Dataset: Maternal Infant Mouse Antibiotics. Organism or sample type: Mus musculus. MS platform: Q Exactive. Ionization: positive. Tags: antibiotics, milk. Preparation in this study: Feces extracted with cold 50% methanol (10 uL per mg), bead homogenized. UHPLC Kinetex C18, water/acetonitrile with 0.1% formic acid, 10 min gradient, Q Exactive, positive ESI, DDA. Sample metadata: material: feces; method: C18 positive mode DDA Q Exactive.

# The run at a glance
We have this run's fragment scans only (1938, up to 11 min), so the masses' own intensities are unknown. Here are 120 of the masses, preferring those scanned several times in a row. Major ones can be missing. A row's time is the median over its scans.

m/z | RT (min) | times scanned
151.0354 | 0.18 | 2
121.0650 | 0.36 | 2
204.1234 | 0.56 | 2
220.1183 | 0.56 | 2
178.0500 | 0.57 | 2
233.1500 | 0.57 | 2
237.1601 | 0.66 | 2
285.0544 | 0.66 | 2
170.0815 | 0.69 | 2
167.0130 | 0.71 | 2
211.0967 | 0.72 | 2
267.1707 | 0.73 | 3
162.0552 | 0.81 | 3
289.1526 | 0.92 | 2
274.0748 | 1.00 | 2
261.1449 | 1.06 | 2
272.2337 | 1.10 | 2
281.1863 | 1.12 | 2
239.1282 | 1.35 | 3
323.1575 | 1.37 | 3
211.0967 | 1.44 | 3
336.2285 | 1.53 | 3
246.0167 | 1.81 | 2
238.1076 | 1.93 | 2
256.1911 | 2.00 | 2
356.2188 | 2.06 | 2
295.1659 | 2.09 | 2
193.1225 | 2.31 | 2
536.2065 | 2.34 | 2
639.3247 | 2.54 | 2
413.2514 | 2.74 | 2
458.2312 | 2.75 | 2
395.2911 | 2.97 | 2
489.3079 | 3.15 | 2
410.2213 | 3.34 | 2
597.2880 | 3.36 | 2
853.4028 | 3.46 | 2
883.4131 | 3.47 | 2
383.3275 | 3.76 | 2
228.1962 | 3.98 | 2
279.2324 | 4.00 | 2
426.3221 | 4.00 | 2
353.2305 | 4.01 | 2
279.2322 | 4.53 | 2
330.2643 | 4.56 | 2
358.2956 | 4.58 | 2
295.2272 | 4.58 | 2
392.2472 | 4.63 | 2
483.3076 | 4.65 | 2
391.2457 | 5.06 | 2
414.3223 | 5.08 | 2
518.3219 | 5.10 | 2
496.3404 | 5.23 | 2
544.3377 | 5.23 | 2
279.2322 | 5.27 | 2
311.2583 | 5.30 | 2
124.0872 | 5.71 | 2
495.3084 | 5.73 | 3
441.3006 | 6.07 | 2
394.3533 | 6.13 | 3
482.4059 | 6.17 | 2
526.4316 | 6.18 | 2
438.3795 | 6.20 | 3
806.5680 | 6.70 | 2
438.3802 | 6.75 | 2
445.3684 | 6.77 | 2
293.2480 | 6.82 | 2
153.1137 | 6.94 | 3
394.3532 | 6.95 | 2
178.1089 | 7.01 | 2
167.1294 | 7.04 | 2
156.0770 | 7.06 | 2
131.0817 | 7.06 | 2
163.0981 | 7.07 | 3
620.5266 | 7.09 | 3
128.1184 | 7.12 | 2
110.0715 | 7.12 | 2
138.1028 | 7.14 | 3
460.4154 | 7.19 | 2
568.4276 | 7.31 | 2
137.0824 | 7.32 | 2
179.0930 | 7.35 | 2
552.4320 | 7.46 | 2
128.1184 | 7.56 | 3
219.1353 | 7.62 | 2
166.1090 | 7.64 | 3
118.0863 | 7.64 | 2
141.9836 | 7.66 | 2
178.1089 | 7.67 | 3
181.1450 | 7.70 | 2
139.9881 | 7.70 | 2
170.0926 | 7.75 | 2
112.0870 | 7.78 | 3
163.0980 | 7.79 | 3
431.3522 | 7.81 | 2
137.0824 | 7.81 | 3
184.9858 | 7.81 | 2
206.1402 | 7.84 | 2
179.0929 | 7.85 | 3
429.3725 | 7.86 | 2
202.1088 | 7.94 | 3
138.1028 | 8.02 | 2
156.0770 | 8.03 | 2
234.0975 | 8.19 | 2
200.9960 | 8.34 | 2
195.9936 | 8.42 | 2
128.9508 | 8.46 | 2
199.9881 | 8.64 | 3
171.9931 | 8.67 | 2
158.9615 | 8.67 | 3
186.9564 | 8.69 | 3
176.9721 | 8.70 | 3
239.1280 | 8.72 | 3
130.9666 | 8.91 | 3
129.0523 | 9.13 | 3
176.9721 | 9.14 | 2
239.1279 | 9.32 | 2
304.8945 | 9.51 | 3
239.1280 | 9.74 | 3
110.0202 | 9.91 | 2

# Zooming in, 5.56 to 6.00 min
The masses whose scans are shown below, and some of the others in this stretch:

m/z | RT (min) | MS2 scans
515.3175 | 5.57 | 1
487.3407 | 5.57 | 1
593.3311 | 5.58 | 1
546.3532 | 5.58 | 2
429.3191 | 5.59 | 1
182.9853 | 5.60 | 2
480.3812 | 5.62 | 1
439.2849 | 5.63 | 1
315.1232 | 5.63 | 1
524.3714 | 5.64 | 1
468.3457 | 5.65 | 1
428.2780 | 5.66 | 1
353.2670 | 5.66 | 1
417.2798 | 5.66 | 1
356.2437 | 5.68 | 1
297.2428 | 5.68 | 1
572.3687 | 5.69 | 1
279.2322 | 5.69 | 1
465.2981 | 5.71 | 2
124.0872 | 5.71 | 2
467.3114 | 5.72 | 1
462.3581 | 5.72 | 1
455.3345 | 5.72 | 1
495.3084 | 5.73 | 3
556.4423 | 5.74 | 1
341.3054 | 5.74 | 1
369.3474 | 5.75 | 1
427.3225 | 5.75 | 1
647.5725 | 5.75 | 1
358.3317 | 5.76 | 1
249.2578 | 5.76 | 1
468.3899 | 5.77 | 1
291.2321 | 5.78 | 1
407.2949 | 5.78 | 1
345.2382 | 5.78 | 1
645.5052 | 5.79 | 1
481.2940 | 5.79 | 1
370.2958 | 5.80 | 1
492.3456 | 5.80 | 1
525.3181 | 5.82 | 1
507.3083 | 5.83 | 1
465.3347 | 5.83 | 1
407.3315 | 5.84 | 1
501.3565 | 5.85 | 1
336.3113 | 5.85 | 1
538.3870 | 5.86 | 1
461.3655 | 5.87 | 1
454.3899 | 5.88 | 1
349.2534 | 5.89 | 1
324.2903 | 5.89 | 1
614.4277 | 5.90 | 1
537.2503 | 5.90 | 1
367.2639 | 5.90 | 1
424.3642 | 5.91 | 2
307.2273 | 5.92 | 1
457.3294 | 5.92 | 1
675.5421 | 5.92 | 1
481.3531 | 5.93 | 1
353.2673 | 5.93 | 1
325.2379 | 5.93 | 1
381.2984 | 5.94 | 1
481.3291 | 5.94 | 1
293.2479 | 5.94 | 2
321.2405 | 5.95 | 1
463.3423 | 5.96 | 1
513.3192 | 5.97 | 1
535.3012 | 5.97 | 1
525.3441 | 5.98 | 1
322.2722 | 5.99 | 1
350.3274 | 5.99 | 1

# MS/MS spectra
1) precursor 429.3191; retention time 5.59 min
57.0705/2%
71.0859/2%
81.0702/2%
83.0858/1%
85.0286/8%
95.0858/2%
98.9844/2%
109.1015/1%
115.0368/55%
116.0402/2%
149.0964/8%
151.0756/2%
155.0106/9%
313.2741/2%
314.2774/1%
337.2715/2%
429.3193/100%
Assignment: C22H46NaO6+; most likely C22H46O6 as [M+Na]+. No structure assigned.

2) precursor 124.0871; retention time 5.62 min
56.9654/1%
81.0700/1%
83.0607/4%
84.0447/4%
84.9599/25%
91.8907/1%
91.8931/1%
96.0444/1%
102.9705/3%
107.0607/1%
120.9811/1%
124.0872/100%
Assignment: Best ion formula, uncertain: C6H10N3+. The call may need more than this one scan.

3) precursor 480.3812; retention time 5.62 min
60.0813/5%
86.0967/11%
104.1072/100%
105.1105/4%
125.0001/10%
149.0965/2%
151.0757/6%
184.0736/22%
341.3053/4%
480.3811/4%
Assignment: Tentatively 2-hydroxyicosyl 2-(trimethylazaniumyl)ethyl phosphate, CCCCCCCCCCCCCCCCCCC(O)COP(=O)([O-])OCC[N+](C)(C)C or a related isomer (C25H54NO5P, [M+H]+).
Chance of each structure:
- 2-hydroxyicosyl 2-(trimethylazaniumyl)ethyl phosphate, CCCCCCCCCCCCCCCCCCC(O)COP(=O)([O-])OCC[N+](C)(C)C as [M+H]+, p=38%
- CCCCCCCCCCCCCCCCOCC(CP(=O)(O)OCC[N+](C)(C)C)OC as [M+H]+, p=6%
- CCCCCCCCCCCCCCCCCC(CO)COP(=O)(O)OCC[N+](C)(C)C as [M+H]+, p=5%
- CC(C)CCCCCCCCCCCCCCC(CO)COP(=O)(O)OCC[N+](C)(C)C as [M+H]+, p=3%
- CCCCCCCCCCCCCCCCCC(COP(=O)([O-])OCC[N+](C)(C)C)OC as [M+H]+ (in silico), p=3%
- not listed, p=45%

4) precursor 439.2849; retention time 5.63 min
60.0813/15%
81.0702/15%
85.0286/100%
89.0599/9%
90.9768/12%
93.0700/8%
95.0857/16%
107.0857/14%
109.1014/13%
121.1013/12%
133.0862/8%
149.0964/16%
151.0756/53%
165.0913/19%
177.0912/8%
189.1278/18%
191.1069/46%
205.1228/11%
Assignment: C28H39O4+; most likely C28H38O4 as [M+H]+. No structure assigned.

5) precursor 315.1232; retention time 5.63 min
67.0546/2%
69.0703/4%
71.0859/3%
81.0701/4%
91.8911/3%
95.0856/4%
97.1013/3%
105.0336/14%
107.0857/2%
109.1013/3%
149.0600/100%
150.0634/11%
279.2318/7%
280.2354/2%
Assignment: Likely Diethylene glycol dibenzoate, O=C(OCCOCCOC(=O)c1ccccc1)c1ccccc1 (C18H18O5, [M+H]+).
Chance of each structure for C18H18O5 [M+H]+:
- Diethylene glycol dibenzoate, O=C(OCCOCCOC(=O)c1ccccc1)c1ccccc1, p=81%
- not listed, p=19%

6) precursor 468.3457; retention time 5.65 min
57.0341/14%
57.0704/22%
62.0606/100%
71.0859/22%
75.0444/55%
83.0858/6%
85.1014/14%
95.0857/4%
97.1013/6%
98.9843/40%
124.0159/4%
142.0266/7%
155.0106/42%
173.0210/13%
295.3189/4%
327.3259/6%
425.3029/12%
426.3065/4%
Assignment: Likely the lipid LPE O-18:0 (C23H50NO6P, [M+H]+).

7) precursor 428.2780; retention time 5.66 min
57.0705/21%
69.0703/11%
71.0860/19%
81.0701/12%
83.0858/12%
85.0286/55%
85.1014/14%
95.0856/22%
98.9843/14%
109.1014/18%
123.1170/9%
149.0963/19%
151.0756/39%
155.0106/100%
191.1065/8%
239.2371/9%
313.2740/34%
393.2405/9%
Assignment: Likely the lipid LPA 16:0 (C19H39O7P, [M+NH4]+).

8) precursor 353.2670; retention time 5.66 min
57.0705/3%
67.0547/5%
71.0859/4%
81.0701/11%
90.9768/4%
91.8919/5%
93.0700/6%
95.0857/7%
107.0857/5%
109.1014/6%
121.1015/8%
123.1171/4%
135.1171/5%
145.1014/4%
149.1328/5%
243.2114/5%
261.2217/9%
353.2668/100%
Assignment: C19H38NaO4+; most likely C19H38O4 as [M+Na]+. No structure assigned. Class: Fatty Acyls. Another ion of the same compound would help confirm this.

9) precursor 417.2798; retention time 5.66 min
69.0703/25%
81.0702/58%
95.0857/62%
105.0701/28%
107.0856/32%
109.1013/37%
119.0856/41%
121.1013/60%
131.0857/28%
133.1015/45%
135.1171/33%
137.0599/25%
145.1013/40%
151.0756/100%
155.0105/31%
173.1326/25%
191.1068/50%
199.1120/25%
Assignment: Best ion formula, uncertain: C29H37O2+. A better scan would help confirm this.

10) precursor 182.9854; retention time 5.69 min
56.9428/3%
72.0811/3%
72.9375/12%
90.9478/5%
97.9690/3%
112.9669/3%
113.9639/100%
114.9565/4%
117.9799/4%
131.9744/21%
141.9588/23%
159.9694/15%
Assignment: Reads as inorganic or metal-containing ion.

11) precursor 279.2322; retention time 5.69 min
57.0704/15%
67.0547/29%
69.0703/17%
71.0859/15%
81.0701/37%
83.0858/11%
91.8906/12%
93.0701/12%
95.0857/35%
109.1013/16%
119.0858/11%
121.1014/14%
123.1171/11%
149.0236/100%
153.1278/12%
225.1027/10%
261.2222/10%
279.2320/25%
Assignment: Neutral losses: H2O to 261.2222. The ion is C18H31O2+. Class: Fatty Acyls. May be an in-source fragment.

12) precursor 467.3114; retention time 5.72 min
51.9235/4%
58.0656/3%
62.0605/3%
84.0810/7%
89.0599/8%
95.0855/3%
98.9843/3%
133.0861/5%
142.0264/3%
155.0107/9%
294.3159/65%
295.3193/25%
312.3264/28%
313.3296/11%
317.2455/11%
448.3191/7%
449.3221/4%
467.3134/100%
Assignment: Fragments with one fitting formula: 133.0861 C6H13O3+, 89.0599 C4H9O2+, 84.0810 C5H10N+. No confident formula. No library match.

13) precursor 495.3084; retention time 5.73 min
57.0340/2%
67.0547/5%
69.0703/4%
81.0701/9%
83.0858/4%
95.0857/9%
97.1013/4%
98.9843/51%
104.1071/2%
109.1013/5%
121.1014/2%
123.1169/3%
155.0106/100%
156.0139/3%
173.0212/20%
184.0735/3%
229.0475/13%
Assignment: C24H48O8P+; most likely C24H47O8P as [M+H]+. No structure assigned. Class: Glycerophospholipids.

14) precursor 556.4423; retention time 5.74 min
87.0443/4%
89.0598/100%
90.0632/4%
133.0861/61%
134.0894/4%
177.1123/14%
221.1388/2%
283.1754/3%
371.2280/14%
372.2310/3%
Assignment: [M+NH4]+ of C28H58O9; probably Octaethylene glycol monododecyl ether, CCCCCCCCCCCCOCCOCCOCCOCCOCCOCCOCCOCCO or a near isomer. Class: Organooxygen compounds.

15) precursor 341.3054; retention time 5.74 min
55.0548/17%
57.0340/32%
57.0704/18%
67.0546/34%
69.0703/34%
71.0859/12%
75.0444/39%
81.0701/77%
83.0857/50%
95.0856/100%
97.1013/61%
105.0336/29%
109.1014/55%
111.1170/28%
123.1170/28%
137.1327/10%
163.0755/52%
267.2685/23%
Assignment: The ion is C21H41O3+.

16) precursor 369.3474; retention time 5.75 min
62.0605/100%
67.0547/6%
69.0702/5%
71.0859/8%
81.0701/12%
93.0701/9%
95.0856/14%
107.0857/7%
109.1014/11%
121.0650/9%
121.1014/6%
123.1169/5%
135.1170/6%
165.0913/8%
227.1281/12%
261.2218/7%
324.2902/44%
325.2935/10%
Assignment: Neutral losses: C2H7N to 324.2902. Best ion formula, uncertain: C22H45N2O2+.

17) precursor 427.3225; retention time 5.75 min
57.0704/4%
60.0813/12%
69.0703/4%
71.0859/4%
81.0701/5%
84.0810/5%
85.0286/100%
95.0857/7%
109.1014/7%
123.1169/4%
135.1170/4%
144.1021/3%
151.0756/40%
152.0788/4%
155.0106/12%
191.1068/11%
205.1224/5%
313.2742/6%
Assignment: C28H43O3+; most likely C28H42O3 as [M+H]+. No structure assigned. Class: Prenol lipids.

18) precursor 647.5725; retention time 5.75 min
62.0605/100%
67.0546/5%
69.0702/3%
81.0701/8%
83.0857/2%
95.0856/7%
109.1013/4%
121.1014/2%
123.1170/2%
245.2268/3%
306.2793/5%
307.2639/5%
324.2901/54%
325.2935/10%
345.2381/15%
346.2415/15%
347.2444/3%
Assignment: The ion is C40H75N2O4+.

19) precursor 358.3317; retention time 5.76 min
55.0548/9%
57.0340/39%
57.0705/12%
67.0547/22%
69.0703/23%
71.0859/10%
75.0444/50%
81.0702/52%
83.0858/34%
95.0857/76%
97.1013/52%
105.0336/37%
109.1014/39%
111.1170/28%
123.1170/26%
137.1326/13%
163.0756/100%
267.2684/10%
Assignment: C21H44NO3+; most likely C21H40O3 as [M+NH4]+. No structure assigned.

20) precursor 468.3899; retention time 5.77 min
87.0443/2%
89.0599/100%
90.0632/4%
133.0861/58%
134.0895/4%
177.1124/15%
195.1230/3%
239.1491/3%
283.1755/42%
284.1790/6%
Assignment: C24H54NO7+; most likely C24H50O7 as [M+NH4]+. No structure assigned. Class: Organooxygen compounds.
Chance of each structure for C24H50O7 [M+NH4]+:
- Hexaethylene glycol monododecyl ether, CCCCCCCCCCCCOCCOCCOCCOCCOCCOCCO, p=15%
- CCCCCCCCCCC(C)OCCOCCOCCOCCOCCOCCO (in silico), p=5%
- CCCCCCCC(CCCC)OCCOCCOCCOCCOCCOCCO, p=4%
- not listed, p=76%

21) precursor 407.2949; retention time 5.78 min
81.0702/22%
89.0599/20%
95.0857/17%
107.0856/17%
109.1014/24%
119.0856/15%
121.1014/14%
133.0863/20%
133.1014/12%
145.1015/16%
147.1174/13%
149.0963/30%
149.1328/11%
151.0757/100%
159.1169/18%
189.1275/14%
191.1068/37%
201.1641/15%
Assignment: The ion is C28H39O2+.

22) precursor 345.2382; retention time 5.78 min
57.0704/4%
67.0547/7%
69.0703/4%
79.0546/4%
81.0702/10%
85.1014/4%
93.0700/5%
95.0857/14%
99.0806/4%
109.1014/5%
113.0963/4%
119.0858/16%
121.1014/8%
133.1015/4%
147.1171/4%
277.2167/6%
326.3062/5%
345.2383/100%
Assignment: Fragments with one fitting formula: 121.1014 C9H13+, 119.0858 C9H11+, 95.0857 C7H11+, 81.0702 C6H9+, 67.0547 C5H7+. Formula candidates: C17H33N2O5+ 0.16. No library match.

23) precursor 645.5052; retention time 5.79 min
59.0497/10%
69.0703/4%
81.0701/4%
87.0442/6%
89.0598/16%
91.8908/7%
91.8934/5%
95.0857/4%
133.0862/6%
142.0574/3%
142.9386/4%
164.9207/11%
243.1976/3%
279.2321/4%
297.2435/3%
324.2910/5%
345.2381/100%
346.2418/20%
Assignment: Fragments with one fitting formula: 133.0862 C6H13O3+, 89.0598 C4H9O2+, 87.0442 C4H7O2+, 59.0497 C3H7O+. Often a marker: 89.0598 (polyethylene glycol unit); isomers are possible. Formula candidates: C35H69N2O8+ 0.51. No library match.

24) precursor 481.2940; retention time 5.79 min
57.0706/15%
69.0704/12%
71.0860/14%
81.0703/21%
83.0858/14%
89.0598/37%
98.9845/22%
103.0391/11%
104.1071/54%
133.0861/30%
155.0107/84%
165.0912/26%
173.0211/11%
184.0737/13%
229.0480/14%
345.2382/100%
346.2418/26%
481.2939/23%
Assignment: Best ion formula, uncertain: C23H46O8P+. The call may need more than this one scan.

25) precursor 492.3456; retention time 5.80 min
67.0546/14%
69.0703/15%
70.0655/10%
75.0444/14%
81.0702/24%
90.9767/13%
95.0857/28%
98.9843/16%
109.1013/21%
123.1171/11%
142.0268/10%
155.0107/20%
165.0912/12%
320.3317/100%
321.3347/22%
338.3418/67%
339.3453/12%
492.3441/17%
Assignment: Lipid LPE O-20:2 (C25H50NO6P, [M+H]+); chains and positions are not fixed.

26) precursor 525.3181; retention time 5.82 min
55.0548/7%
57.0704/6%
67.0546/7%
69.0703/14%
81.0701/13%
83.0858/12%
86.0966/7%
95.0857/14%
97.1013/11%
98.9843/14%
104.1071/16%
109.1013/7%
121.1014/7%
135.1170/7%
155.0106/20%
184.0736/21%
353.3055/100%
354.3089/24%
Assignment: Tentatively the lipid LPG 19:1 (C25H49O9P, [M+H]+).

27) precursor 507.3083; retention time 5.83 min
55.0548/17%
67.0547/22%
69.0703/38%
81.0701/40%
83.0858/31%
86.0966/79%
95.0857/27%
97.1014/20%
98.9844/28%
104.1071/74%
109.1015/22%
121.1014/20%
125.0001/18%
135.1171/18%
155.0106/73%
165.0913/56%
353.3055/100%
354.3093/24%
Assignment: Elutes with scan 26, and together they fit one molecule, C25H49O9P, as [M+H]+ there and [M+H-H2O]+ here. Without that clue: Fragments with one fitting formula: 165.0913 C10H13O2+, 104.1071 C5H14NO+, 86.0966 C5H12N+, 81.0701 C6H9+, 69.0703 C5H9+. Often a marker: 104.1071 (choline); isomers are possible. No confident formula. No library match.

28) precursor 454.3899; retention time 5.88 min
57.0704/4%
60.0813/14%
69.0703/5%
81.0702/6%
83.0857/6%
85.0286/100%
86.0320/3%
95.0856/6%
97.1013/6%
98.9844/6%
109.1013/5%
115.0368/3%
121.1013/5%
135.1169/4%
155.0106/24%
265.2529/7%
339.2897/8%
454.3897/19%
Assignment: acylcarnitine; CAR 20:1; C27H51NO4; [M+H]+. Double-bond position and branching are not determined.

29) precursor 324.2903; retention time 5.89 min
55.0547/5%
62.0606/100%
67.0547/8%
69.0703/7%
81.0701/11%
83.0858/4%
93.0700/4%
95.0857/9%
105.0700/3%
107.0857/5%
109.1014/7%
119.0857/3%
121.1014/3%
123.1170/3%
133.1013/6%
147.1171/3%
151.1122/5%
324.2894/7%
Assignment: Lipid NAE 18:2 (C20H37NO2, [M+H]+); chains and positions are not fixed.

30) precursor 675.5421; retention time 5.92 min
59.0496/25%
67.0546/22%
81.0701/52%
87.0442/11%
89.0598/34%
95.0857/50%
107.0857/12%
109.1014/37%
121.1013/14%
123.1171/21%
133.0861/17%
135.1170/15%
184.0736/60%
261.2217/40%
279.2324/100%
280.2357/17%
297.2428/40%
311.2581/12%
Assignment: Level 3: SM 32:1;O2 | C37H75N2O6P | [M+H]+. Sum composition; the individual chains are not resolved.

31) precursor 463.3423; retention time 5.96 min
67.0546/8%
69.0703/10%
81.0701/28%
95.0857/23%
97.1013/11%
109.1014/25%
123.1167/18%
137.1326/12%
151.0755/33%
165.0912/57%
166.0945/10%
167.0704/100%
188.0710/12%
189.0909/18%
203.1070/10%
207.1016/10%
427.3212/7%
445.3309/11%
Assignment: The ion is C28H47O5+.

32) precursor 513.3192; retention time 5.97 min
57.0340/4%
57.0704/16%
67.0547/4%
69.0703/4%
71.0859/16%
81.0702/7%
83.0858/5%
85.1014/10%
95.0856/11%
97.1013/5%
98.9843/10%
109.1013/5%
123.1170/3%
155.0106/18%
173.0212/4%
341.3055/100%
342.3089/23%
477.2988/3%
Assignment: Likely the lipid LPG 18:0 (C24H49O9P, [M+H]+).

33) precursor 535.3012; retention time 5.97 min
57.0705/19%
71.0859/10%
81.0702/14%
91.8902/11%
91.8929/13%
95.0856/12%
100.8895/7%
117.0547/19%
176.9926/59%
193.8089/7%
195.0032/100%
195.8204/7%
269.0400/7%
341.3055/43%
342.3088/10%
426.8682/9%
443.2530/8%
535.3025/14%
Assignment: Elutes with scan 32, and together they fit one molecule, C24H49O9P, as [M+H]+ there and [M+Na]+ here. Likely the lipid LPG 18:0 (C24H49O9P, [M+Na]+).

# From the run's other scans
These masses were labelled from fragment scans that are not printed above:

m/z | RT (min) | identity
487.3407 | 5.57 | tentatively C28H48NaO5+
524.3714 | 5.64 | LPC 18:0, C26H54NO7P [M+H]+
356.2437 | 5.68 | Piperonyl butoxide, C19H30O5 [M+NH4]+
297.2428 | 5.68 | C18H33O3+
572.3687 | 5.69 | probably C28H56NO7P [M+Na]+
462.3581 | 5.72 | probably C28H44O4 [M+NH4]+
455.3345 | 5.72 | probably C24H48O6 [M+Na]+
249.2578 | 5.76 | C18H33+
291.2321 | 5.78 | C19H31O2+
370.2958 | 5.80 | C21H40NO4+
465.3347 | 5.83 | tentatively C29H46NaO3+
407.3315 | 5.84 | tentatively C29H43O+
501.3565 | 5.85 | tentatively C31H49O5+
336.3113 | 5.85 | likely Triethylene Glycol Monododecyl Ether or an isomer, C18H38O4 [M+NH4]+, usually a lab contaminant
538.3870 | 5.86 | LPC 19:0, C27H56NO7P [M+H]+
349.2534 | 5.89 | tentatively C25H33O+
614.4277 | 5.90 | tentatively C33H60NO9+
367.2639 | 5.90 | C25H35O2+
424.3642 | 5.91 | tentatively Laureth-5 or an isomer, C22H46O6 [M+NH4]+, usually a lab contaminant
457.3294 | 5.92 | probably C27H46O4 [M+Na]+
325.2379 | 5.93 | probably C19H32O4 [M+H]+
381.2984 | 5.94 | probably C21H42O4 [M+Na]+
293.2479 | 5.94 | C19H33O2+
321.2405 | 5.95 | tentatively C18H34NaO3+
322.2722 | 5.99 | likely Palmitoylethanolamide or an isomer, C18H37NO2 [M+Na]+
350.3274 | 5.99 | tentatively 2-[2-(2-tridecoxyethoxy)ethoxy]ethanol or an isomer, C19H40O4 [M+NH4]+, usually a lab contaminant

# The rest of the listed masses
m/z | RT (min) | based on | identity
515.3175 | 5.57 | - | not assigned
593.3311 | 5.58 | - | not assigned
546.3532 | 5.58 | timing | probably [M+Na]+ of the molecule that gives 524.3714 (LPC 18:0)
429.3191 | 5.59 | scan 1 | probably C22H46O6 [M+Na]+
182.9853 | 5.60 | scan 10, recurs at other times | probably an inorganic or metal-containing ion (perhaps background, or a peak's tail)
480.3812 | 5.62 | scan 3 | tentatively 2-hydroxyicosyl 2-(trimethylazaniumyl)ethyl phosphate or an isomer, C25H54NO5P [M+H]+
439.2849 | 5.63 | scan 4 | probably C28H38O4 [M+H]+
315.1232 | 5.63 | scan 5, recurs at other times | likely Diethylene glycol dibenzoate, C18H18O5 [M+H]+, usually a lab contaminant (perhaps background, or a peak's tail)
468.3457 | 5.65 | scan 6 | likely LPE O-18:0, C23H50NO6P [M+H]+
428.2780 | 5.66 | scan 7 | likely LPA 16:0, C19H39O7P [M+NH4]+
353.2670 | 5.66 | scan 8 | probably C19H38O4 [M+Na]+
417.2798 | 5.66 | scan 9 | tentatively C29H37O2+
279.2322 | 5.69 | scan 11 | C18H31O2+
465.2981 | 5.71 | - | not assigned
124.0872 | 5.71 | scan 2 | tentatively C6H10N3+
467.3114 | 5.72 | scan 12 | not assigned
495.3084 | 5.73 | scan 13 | probably C24H47O8P [M+H]+
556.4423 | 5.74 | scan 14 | likely Octaethylene glycol monododecyl ether or an isomer, C28H58O9 [M+NH4]+, usually a lab contaminant
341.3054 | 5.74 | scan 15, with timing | probably [M+H]+ of the molecule that gives 358.3317 (C21H40O3)
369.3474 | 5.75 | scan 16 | tentatively C22H45N2O2+
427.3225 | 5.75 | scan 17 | probably C28H42O3 [M+H]+
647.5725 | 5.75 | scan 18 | C40H75N2O4+
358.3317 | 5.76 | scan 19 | probably C21H40O3 [M+NH4]+
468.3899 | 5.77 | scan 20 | probably C24H50O7 [M+NH4]+, in a PEG-type series, so probably a contaminant
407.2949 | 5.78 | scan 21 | C28H39O2+
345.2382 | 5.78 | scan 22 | not assigned
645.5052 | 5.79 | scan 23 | not assigned
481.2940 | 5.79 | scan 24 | tentatively C23H46O8P+
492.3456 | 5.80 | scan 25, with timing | LPE O-20:2, C25H50NO6P [M+H]+, though it may just be [M+K]+ of the molecule that gives 454.3899 (CAR 20:1)
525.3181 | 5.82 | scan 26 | tentatively LPG 19:1, C25H49O9P [M+H]+
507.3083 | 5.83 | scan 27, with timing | probably [M+H-H2O]+ of the molecule that gives 525.3181 (tentatively LPG 19:1)
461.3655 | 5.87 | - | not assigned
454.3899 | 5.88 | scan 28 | CAR 20:1, C27H51NO4 [M+H]+
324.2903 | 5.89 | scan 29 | NAE 18:2, C20H37NO2 [M+H]+
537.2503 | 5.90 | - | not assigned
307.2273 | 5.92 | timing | probably [M+H-H2O]+ of the molecule that gives 325.2379 (C19H32O4)
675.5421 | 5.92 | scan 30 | SM 32:1;O2, C37H75N2O6P [M+H]+
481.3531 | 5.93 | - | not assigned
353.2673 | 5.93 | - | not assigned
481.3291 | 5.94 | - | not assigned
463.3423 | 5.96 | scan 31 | C28H47O5+
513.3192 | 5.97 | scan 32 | likely LPG 18:0, C24H49O9P [M+H]+
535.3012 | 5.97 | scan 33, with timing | probably [M+Na]+ of the molecule that gives 513.3192 (likely LPG 18:0)
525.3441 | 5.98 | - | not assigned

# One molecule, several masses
- At 5.64 min, 2 masses probably come from one molecule, LPC 18:0 (C26H54NO7P): 524.3714 [M+H]+ and 546.3532 [M+Na]+.
- At 5.76 min, 2 masses probably come from one molecule, C21H40O3: 358.3317 [M+NH4]+ and 341.3054 [M+H]+.
- At 5.82 min, 2 masses probably come from one molecule, tentatively LPG 19:1 (C25H49O9P): 525.3181 [M+H]+ and 507.3083 [M+H-H2O]+.
- At 5.93 min, 2 masses probably come from one molecule, C19H32O4: 325.2379 [M+H]+ and 307.2273 [M+H-H2O]+.
- At 5.97 min, 2 masses probably come from one molecule, likely LPG 18:0 (C24H49O9P): 513.3192 [M+H]+ and 535.3012 [M+Na]+.